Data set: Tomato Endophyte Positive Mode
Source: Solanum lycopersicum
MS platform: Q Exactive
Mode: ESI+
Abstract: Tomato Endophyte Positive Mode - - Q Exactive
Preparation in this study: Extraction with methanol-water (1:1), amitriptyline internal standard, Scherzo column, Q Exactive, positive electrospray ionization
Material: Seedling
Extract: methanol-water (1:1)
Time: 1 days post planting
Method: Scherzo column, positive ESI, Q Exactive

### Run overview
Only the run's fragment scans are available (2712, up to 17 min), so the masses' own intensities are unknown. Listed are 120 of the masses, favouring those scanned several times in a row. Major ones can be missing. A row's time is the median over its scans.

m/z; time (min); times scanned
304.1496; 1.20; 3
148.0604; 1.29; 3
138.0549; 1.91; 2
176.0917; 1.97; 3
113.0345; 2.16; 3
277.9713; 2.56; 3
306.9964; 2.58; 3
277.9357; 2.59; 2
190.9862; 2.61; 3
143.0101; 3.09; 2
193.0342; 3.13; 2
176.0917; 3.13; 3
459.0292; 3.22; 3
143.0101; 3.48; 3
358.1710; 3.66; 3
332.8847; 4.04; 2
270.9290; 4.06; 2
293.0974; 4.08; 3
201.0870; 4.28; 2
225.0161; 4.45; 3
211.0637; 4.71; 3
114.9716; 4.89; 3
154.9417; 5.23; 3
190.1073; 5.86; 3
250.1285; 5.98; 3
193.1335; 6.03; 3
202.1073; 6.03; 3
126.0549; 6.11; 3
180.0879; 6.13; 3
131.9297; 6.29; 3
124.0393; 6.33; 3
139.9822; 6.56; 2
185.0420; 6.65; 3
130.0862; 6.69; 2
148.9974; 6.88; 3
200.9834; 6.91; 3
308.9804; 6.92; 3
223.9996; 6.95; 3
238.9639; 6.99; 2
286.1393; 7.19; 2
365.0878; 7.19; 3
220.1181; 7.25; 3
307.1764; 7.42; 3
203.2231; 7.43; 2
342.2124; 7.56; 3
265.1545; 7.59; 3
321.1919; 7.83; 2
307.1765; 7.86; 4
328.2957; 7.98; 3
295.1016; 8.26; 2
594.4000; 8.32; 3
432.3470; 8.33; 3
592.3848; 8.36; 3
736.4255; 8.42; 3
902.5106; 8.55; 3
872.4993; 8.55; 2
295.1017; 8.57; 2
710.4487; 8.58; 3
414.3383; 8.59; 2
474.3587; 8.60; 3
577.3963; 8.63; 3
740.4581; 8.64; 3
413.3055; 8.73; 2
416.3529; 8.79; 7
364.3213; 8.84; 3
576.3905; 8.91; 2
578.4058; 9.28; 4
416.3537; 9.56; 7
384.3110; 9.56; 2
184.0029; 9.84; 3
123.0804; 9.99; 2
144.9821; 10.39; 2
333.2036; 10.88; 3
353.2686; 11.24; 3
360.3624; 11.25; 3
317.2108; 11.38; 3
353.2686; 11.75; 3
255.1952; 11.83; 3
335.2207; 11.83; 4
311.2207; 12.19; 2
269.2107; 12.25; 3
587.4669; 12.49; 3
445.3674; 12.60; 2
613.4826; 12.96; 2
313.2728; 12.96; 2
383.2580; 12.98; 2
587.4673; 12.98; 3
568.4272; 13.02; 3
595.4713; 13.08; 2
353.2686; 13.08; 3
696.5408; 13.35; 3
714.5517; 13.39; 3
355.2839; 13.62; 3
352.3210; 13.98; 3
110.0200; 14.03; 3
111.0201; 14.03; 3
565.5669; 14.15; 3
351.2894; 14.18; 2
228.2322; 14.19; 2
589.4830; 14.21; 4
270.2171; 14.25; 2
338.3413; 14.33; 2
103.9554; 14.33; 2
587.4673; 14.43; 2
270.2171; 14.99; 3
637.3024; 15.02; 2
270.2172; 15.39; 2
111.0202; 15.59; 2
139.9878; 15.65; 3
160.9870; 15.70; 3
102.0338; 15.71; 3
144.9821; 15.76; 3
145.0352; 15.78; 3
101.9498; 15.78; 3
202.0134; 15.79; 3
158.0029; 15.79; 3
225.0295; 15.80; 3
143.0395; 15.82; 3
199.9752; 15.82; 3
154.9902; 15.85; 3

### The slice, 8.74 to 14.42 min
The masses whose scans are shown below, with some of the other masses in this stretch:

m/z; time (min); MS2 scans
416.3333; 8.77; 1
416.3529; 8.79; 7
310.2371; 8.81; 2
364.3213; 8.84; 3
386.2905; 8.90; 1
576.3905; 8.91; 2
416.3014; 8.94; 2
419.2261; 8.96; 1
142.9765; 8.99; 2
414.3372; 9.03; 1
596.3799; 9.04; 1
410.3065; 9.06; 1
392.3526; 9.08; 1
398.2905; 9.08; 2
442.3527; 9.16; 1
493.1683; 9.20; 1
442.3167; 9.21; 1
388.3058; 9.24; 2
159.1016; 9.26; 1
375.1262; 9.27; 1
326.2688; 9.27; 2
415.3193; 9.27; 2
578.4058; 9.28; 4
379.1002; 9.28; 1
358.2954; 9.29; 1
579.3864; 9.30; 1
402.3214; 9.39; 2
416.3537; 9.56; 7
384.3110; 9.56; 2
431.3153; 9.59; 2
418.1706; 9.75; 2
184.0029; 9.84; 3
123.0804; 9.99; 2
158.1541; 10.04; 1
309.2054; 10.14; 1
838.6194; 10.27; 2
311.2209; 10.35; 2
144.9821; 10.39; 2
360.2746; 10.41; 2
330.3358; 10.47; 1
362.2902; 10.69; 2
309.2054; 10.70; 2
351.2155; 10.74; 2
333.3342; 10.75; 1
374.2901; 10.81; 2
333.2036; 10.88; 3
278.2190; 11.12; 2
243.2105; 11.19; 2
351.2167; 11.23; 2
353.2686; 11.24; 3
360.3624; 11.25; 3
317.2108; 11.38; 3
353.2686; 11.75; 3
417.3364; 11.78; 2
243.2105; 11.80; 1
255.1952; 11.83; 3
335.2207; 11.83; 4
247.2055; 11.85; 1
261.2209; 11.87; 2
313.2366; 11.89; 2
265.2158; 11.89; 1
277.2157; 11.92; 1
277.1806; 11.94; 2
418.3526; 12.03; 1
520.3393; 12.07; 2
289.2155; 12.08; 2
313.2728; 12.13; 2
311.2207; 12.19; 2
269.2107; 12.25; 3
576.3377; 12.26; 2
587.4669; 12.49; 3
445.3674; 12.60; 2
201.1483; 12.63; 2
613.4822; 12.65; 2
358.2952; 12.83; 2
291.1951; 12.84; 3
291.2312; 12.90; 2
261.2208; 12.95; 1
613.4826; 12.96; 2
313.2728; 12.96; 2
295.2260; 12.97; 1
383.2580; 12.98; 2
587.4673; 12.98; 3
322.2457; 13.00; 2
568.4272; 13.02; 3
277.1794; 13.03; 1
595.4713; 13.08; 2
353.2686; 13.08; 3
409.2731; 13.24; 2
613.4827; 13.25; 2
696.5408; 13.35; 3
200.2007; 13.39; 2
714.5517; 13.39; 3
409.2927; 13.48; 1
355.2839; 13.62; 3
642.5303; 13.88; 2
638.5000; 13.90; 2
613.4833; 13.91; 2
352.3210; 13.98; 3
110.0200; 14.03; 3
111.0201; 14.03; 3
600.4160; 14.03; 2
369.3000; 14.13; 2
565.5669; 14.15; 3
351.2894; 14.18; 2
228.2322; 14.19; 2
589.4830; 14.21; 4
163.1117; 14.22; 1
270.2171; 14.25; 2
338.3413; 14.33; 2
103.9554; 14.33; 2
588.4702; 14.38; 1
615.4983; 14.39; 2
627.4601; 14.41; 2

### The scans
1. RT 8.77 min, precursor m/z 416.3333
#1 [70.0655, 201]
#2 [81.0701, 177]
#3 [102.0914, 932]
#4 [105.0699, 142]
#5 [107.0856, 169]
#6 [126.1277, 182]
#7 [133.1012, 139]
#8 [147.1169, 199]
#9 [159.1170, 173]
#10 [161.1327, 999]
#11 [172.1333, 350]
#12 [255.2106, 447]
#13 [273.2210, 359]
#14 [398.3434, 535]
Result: Small ions: 172.1333 C9H18NO2+, 161.1327 C12H17+, 147.1169 C11H15+, 102.0914 C5H12NO+, 70.0655 C4H8N+. Commonly read as 70.0655 (proline immonium), though other structures fit.

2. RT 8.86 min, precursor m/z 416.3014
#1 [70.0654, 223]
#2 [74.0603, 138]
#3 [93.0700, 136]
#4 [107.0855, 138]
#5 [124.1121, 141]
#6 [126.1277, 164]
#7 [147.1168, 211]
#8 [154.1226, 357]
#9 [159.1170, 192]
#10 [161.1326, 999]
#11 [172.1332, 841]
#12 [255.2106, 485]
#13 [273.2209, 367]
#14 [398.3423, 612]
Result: Small ions: 161.1326 C12H17+, 159.1170 C12H15+, 154.1226 C9H16NO+, 147.1168 C11H15+, 70.0654 C4H8N+. Commonly read as 70.0654 (proline immonium), though other structures fit.

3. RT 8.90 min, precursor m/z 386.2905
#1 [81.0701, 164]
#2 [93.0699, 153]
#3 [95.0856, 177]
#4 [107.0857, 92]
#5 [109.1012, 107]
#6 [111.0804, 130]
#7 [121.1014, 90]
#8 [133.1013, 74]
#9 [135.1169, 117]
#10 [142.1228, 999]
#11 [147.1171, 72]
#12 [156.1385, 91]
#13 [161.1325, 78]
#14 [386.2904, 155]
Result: Ion C21H40NO5+, likely [M+H]+ of C21H39NO5; structure open. A better scan would help confirm this.

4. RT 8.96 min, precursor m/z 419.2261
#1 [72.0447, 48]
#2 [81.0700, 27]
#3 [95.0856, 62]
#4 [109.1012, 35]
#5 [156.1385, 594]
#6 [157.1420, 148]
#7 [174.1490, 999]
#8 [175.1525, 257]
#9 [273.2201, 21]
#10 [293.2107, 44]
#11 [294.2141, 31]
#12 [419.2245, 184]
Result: Small ions: 174.1490 C9H20NO2+, 156.1385 C9H18NO+, 95.0856 C7H11+.

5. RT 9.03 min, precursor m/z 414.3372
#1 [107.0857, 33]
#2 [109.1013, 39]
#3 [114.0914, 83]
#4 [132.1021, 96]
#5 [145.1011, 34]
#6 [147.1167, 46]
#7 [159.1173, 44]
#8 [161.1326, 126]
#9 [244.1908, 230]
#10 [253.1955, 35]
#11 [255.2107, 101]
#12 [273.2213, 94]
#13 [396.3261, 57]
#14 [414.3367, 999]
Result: Precursor loses H2O to 396.3261. Ion formula C27H44NO2+; adduct and structure open. Class: Steroids and steroid derivatives.
Structure candidates for C27H43NO2 [M+H]+, most likely first:
CC1CNC2=C(C1)OC1CC3C4CCC5CC(O)CCC5(C)C4CCC3(C)C1C2C: 0.10
CC1C=CC2(NC1)OC1CC3C4CCC5CC(O)CCC5(C)C4CCC3(C)C1C2C (in silico): 0.07
CC1CN=C(C(C)C2CCC3C4CCC5CC(O)CCC5(C)C4CCC23C)C(=O)C1: 0.04
none of these: 0.79

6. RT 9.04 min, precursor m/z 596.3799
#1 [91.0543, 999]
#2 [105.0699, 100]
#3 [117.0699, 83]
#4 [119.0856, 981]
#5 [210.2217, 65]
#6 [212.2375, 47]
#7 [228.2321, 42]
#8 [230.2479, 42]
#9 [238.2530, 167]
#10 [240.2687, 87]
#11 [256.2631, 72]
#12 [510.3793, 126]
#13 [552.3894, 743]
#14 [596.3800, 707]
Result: Precursor loses CO2 to 552.3894, C3H2O3 to 510.3793. Small ions: 119.0856 C9H11+, 117.0699 C9H9+, 105.0699 C8H9+, 91.0543 C7H7+. Commonly read as 91.0543 (benzyl or tropylium), though other structures fit. Tentative formulas, best first: C32H54NO9+ 0.70.

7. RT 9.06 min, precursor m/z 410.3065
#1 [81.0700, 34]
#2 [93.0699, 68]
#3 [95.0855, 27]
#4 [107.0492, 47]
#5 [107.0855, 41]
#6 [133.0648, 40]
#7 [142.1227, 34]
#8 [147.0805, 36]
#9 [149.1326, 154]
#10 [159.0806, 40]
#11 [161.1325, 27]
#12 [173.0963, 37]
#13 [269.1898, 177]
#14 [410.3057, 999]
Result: Small ions: 149.1326 C11H17+, 107.0855 C8H11+, 107.0492 C7H7O+, 93.0699 C7H9+, 81.0700 C6H9+. Tentative formulas, best first: C27H40NO2+ 0.82.

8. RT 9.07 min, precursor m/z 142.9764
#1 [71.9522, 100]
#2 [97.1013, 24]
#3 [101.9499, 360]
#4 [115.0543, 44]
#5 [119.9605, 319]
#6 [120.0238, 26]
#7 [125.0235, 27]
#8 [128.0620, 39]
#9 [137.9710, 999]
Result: Reads as inorganic or metal-containing ion.

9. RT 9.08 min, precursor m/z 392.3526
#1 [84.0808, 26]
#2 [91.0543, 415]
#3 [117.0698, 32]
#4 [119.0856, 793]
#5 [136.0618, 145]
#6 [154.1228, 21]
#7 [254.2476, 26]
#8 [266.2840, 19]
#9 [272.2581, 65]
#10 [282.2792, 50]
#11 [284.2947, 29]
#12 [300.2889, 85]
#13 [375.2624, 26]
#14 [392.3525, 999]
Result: Best ion formula, uncertain: C25H46NO2+.

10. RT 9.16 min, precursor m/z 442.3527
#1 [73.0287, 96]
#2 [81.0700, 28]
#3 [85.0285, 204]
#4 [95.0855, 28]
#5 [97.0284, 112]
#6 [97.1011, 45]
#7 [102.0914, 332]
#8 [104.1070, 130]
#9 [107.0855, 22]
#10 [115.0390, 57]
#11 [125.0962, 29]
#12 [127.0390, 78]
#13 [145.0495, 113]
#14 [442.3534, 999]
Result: Best ion formula, uncertain: C25H48NO5+. A better scan would help confirm this.

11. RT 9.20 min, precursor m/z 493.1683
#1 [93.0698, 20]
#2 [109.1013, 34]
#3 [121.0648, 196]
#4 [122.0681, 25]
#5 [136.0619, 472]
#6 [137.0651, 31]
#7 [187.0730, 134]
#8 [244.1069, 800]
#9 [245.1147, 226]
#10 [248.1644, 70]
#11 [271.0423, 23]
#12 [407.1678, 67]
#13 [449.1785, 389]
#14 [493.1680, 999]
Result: Precursor loses CO2 to 449.1785. Ion C22H30NaO11+, likely [M+Na]+ of C22H30O11; structure open.

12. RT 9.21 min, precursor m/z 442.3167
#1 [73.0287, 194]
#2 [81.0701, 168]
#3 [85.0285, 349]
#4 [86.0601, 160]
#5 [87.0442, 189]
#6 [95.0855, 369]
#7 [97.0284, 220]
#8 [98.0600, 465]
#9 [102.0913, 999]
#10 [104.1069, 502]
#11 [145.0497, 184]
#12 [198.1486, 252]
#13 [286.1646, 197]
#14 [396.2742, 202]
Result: Precursor loses C2H6O to 396.2742. Ion C24H44NO6+, likely [M+H]+ of C24H43NO6; structure open. A better scan would help confirm this.

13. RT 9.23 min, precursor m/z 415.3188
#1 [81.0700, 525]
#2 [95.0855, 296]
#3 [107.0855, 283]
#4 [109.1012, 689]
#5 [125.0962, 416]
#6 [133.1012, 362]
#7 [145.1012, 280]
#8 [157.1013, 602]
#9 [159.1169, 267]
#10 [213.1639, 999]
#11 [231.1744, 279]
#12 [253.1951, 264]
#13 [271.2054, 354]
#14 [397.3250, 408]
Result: Small ions: 157.1013 C12H13+, 133.1012 C10H13+, 125.0962 C8H13O+, 109.1012 C8H13+, 81.0700 C6H9+.

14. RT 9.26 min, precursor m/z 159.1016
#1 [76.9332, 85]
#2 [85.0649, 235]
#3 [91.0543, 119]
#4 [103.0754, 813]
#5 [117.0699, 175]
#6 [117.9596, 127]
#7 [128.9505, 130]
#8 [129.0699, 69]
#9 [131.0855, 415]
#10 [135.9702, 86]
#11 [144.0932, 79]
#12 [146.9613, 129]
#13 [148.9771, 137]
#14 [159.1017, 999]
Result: Ion C8H15O3+, likely [M+H]+ of C8H14O3; structure open.

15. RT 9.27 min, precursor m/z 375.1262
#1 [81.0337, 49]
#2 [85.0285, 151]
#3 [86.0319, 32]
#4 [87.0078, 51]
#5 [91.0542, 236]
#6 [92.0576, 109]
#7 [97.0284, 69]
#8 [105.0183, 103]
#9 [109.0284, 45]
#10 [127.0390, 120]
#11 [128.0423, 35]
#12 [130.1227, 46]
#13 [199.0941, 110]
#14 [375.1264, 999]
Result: Precursor loses C6H8O6 to 199.0941. Best ion formula, uncertain: C14H24NaO10+. This ion alone may not settle the call.

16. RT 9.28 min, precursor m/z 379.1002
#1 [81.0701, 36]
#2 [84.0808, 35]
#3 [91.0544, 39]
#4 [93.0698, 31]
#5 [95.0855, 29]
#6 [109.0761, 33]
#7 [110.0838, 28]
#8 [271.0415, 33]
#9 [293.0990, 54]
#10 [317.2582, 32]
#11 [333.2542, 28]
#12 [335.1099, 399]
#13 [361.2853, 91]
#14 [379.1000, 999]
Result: Precursor loses CO2 to 335.1099, C3H2O3 to 293.0990. Ion C16H20NaO9+, likely [M+Na]+ of C16H20O9; structure open. A better scan would help confirm this.
Structure candidates for C16H20O9 [M+Na]+, most likely first:
O=C(O)CC(=O)OCC1OC(OCc2ccccc2)C(O)C(O)C1O: 0.35
none of these: 0.65

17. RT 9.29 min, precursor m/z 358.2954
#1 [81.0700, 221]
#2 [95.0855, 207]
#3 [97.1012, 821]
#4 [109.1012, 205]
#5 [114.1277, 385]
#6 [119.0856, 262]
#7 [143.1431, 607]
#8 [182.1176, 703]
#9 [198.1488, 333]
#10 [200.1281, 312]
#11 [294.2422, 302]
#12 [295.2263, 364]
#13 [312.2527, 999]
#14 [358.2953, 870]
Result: Precursor loses C2H6O to 312.2527. Ion formula C20H40NO4+; adduct and structure open. A better scan would help confirm this.

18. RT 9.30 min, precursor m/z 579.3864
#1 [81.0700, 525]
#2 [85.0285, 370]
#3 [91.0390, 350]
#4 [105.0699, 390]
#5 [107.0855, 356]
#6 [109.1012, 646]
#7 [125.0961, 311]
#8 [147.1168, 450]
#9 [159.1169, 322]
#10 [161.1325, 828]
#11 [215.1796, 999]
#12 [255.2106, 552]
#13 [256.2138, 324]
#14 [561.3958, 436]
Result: Small ions: 161.1325 C12H17+, 147.1168 C11H15+, 109.1012 C8H13+, 105.0699 C8H9+, 81.0700 C6H9+.

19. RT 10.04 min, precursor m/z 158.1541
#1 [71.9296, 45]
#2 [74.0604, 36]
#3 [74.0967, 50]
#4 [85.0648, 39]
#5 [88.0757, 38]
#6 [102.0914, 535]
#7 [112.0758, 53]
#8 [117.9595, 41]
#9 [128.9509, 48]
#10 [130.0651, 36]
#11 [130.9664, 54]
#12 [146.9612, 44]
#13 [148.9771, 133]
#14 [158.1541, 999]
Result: Precursor loses C4H8 to 102.0914. Ion C9H20NO+, likely [M+H]+ of C9H19NO; structure open.

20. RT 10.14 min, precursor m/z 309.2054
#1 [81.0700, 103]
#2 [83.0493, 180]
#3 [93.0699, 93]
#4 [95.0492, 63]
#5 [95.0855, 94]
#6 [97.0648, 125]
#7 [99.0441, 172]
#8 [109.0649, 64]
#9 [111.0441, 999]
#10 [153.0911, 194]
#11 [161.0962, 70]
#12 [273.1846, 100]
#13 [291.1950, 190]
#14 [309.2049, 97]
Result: Precursor loses H2O to 291.1950, 2 H2O to 273.1846. Tentatively the lipid FA 18:4;O2 (C18H28O4, [M+H]+).

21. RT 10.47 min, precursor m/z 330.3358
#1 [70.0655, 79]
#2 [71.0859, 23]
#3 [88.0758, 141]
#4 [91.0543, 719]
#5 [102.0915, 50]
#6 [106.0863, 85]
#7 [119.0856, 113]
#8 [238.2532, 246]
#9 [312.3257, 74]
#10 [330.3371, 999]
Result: Precursor loses H2O to 312.3257. Ion formula C20H44NO2+; adduct and structure open.

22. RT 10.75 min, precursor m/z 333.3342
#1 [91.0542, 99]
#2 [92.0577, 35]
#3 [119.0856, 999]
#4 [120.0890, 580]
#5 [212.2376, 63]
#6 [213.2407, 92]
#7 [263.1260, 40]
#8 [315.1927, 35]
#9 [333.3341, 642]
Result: Tentatively Benzyl-dimethyl-tetradecylammonium, CCCCCCCCCCCCCC[N+](C)(C)Cc1ccccc1 or a related isomer (C23H42N, [M]+). Class: Benzene and substituted derivatives. The selected precursor is its M+1 isotope peak.

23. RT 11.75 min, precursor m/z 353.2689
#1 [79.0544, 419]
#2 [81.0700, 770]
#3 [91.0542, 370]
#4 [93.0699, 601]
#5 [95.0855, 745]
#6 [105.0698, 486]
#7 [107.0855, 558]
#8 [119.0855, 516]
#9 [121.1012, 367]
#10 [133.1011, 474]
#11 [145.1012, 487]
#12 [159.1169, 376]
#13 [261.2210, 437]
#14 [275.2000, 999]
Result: Ion formula C21H37O4+; adduct and structure open.

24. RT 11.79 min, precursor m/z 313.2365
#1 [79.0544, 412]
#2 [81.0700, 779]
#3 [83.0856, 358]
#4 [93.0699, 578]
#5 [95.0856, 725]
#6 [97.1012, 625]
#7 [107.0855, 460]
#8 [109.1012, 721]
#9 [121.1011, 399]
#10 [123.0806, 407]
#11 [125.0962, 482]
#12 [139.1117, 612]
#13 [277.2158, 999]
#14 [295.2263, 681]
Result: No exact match. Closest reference: FA 18:2;O3 ([M+H-H2O]+ 311.2217), shifted by +2.0157 (+H2). That gives C18H33O4+. Reads as two more hydrogens (a reduced form). The formula is firmer than the structure.

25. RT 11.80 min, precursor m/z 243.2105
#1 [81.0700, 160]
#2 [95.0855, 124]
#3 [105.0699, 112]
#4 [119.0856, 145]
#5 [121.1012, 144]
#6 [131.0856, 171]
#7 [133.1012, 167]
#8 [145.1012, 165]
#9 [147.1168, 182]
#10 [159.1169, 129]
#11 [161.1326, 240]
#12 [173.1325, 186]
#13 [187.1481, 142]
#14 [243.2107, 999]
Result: Ion formula C18H27+; adduct and structure open.

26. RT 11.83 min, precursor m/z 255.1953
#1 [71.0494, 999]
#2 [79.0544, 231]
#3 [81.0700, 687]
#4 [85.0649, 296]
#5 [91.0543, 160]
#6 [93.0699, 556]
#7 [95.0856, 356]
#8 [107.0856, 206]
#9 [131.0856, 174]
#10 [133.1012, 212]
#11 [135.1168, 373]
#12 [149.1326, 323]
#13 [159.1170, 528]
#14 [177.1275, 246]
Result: Ion formula C15H27O3+; adduct and structure open.

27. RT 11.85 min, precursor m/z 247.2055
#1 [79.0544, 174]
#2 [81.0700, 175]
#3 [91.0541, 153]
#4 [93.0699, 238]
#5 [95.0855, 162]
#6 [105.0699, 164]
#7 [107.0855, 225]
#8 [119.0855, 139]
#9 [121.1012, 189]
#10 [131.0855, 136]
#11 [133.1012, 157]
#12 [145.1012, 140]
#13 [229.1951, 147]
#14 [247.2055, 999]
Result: Ion formula C17H27O+; adduct and structure open.

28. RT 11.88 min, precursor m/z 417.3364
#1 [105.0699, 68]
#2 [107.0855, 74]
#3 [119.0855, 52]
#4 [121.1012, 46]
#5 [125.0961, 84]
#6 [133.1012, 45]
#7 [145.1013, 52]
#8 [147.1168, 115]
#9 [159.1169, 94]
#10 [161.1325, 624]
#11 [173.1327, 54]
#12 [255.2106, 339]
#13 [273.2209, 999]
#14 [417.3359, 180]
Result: Putatively Tigogenin (C27H44O3, [M+H]+): CC1CCC2(OC1)OC1CC3C4CCC5CC(O)CCC5(C)C4CCC3(C)C1C2C. (Lipids and lipid-like molecules > Prenol lipids)

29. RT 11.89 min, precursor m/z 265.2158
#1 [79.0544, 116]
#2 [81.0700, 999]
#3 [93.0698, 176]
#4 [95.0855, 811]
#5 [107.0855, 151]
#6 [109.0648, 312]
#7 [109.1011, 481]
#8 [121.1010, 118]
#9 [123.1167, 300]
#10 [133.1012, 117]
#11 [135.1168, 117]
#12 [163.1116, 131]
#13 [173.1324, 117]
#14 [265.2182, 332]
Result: Ion formula C17H29O2+; adduct and structure open. Class: Fatty Acyls.

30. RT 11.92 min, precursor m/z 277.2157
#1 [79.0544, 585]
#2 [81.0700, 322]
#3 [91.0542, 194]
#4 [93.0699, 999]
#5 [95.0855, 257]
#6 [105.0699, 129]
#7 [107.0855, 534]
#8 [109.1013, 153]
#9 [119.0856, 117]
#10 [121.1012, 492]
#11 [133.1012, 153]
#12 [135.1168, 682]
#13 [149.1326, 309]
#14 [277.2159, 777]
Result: Ion formula C18H29O2+; adduct and structure open.

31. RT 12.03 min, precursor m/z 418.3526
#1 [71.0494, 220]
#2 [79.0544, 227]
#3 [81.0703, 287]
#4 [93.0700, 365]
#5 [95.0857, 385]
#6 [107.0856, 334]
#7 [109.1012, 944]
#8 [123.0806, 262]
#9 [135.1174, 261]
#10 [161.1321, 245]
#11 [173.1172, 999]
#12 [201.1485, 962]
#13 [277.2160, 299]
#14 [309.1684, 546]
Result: Small ions: 109.1012 C8H13+, 107.0856 C8H11+, 95.0857 C7H11+, 93.0700 C7H9+, 81.0703 C6H9+. Tentative formulas, best first: C23H48NO5+ 0.77.

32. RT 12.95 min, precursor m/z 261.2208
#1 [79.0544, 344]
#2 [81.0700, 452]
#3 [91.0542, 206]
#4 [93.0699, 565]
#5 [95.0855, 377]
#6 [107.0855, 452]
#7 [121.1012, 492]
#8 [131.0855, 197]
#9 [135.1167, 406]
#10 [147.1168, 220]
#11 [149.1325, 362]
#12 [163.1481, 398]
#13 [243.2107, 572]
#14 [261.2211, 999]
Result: Ion formula C18H29O+; adduct and structure open. Class: Fatty Acyls. May be an in-source fragment.

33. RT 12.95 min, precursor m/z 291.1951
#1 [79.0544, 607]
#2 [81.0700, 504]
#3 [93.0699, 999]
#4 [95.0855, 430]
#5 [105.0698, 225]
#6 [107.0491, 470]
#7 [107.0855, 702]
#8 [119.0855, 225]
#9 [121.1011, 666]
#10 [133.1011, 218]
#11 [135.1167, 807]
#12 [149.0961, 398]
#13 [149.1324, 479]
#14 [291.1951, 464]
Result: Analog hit: FA 18:3;O | [M+H-H2O]+ | delta +13.9793 | +O -H2. That gives C18H27O3+. Likely change: CH2 oxidized to a carbonyl. The formula is firmer than the structure.

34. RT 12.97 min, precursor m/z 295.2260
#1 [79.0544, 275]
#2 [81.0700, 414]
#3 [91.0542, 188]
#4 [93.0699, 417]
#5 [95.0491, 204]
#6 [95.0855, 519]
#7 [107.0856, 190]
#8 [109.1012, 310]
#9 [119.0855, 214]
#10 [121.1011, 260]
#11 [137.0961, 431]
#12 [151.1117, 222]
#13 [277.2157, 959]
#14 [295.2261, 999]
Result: Ion formula C18H31O3+; adduct and structure open.

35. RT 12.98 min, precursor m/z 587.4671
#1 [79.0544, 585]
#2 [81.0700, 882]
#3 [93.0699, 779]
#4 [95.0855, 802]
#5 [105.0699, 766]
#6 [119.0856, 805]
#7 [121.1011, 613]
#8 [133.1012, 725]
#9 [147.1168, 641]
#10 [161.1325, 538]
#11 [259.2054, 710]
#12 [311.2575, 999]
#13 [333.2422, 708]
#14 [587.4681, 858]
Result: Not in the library, but it fragments like DG 36:6 offset by -26.0157 = -C2H2. Ion C37H63O5+, neutral C37H62O5. The formula is firmer than the structure.

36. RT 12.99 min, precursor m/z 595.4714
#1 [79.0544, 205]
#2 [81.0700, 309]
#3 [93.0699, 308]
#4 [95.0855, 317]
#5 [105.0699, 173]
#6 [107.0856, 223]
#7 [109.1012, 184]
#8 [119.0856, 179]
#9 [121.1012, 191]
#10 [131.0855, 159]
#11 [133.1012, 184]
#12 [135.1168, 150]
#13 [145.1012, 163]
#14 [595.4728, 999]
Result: Ion formula C39H63O4+; adduct and structure open. Class: Glycerolipids.

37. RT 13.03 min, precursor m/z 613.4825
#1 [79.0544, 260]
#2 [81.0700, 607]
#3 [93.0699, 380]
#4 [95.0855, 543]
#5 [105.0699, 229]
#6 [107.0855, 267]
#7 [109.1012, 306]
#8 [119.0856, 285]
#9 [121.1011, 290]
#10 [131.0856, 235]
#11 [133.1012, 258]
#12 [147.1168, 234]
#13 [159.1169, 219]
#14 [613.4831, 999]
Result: Ion C39H65O5+, likely [M+H]+ of C39H64O5; structure open. Class: Glycerolipids.

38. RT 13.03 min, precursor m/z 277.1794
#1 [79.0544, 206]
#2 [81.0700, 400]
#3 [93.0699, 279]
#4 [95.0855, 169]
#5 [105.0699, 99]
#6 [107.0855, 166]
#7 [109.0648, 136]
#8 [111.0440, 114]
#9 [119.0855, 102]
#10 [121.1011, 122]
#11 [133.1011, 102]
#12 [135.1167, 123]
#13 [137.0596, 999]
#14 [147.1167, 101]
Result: Ion formula C17H25O3+; adduct and structure open.

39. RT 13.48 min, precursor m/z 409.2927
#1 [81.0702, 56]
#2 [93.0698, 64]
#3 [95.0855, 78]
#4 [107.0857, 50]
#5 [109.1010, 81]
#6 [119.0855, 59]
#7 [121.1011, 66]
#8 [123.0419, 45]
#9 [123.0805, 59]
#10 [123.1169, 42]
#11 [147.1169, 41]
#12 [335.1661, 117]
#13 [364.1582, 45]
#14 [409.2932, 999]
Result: Small ions: 121.1011 C9H13+, 119.0855 C9H11+, 109.1010 C8H13+, 95.0855 C7H11+, 93.0698 C7H9+.

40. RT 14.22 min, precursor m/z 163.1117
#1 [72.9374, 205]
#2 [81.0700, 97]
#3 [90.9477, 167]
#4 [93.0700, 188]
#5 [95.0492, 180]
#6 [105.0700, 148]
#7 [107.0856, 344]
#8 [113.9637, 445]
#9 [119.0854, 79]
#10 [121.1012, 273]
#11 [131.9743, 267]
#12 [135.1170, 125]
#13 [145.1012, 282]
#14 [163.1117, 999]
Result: Precursor loses H2O to 145.1012, CO to 135.1170, C2H2O to 121.1012, C5H8 to 95.0492. Ion formula C11H15O+; adduct and structure open.
Structure candidates for C11H16O2 [M+H-H2O]+, most likely first:
Dihydroactinidiolide, CC1(C)CCCC2(C)OC(=O)C=C12: 0.23
none of these: 0.77

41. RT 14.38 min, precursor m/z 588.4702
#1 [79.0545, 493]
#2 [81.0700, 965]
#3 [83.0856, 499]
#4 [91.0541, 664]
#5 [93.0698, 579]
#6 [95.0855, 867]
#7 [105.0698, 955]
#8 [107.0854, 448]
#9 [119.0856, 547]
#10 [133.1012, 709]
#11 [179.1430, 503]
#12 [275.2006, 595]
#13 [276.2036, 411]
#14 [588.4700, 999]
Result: Small ions: 133.1012 C10H13+, 105.0698 C8H9+, 95.0855 C7H11+, 91.0541 C7H7+, 81.0700 C6H9+. Commonly read as 91.0541 (benzyl or tropylium), though other structures fit.

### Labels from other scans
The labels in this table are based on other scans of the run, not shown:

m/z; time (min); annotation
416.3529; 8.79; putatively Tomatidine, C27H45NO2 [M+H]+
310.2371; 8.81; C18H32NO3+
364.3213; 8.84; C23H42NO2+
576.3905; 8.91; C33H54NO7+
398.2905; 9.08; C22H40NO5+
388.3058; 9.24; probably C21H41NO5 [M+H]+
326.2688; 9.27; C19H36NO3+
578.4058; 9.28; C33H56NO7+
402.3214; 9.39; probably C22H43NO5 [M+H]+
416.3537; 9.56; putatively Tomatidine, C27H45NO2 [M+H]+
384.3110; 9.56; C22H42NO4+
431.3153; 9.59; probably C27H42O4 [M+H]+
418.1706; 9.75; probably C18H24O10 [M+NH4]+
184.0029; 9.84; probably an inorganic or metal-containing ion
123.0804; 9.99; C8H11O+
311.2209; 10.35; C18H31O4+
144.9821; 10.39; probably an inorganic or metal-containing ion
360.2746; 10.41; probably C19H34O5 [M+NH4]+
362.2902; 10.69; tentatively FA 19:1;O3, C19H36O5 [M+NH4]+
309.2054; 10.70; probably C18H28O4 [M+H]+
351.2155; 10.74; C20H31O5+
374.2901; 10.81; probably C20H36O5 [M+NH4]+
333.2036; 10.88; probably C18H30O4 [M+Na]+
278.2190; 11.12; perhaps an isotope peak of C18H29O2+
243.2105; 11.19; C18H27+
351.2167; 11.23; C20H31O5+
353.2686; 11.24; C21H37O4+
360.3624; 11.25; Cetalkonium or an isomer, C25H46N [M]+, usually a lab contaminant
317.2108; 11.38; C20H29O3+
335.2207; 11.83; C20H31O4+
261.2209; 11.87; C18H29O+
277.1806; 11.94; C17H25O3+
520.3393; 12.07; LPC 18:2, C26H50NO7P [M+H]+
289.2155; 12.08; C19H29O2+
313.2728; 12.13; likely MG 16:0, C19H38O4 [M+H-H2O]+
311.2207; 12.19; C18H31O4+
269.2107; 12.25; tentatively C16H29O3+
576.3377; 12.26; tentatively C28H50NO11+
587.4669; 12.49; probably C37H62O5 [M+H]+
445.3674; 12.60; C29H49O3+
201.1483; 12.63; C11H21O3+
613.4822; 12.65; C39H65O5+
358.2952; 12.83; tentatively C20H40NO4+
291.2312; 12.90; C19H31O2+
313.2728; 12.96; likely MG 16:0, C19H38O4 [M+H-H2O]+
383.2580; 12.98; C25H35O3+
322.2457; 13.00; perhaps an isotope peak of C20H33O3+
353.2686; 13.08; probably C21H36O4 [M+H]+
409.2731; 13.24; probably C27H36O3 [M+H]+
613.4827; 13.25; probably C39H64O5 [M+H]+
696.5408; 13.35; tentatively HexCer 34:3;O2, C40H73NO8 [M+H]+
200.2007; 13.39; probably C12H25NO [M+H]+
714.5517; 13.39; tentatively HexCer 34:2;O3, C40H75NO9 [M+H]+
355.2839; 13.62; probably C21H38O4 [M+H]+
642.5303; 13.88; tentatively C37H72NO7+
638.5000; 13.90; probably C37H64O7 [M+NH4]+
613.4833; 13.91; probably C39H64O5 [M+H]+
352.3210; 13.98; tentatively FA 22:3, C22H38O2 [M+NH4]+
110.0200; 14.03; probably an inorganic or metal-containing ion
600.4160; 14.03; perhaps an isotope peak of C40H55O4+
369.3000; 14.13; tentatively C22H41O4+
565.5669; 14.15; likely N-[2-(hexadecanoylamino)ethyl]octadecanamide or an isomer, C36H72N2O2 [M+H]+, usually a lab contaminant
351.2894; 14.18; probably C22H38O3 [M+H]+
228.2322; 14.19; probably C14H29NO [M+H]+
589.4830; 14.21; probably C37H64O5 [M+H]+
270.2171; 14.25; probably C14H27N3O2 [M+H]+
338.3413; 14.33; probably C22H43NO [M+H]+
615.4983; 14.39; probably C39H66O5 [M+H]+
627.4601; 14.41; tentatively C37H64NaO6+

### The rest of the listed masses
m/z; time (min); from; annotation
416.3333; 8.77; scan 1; unlabelled
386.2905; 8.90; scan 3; probably C21H39NO5 [M+H]+
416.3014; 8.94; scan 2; unlabelled
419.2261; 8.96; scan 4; unlabelled
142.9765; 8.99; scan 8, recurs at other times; probably an inorganic or metal-containing ion (perhaps background, or a peak's tail)
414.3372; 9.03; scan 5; C27H44NO2+
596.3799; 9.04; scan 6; unlabelled
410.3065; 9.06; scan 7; unlabelled
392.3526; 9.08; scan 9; tentatively C25H46NO2+
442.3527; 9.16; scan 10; tentatively C25H48NO5+
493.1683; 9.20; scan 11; probably C22H30O11 [M+Na]+
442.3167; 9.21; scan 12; probably C24H43NO6 [M+H]+
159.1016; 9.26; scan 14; probably C8H14O3 [M+H]+
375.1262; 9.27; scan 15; tentatively C14H24NaO10+
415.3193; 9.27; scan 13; unlabelled
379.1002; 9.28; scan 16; probably C16H20O9 [M+Na]+
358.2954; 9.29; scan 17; probably C20H40NO4+
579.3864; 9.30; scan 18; unlabelled
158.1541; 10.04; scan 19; probably C9H19NO [M+H]+
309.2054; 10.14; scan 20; tentatively FA 18:4;O2, C18H28O4 [M+H]+
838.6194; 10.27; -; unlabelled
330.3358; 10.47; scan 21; probably C20H44NO2+
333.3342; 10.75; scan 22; perhaps an isotope peak of C23H42N+
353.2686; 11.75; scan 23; C21H37O4+
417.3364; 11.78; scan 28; putatively Tigogenin, C27H44O3 [M+H]+
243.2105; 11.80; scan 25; C18H27+
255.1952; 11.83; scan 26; C15H27O3+
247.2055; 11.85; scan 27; C17H27O+
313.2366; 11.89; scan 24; C18H33O4+
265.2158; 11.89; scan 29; C17H29O2+
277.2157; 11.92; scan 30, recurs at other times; C18H29O2+ (perhaps background, or a peak's tail)
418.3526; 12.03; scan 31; unlabelled
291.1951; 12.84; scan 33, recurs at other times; C18H27O3+ (perhaps background, or a peak's tail)
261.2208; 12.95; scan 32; C18H29O+
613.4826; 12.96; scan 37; probably C39H64O5 [M+H]+
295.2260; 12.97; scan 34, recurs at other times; C18H31O3+ (perhaps background, or a peak's tail)
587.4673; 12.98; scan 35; C37H63O5+
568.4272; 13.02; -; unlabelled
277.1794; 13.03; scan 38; C17H25O3+
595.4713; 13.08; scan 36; C39H63O4+
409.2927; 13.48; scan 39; unlabelled
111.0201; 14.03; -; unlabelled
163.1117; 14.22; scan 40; C11H15O+
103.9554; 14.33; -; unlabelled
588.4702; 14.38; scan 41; unlabelled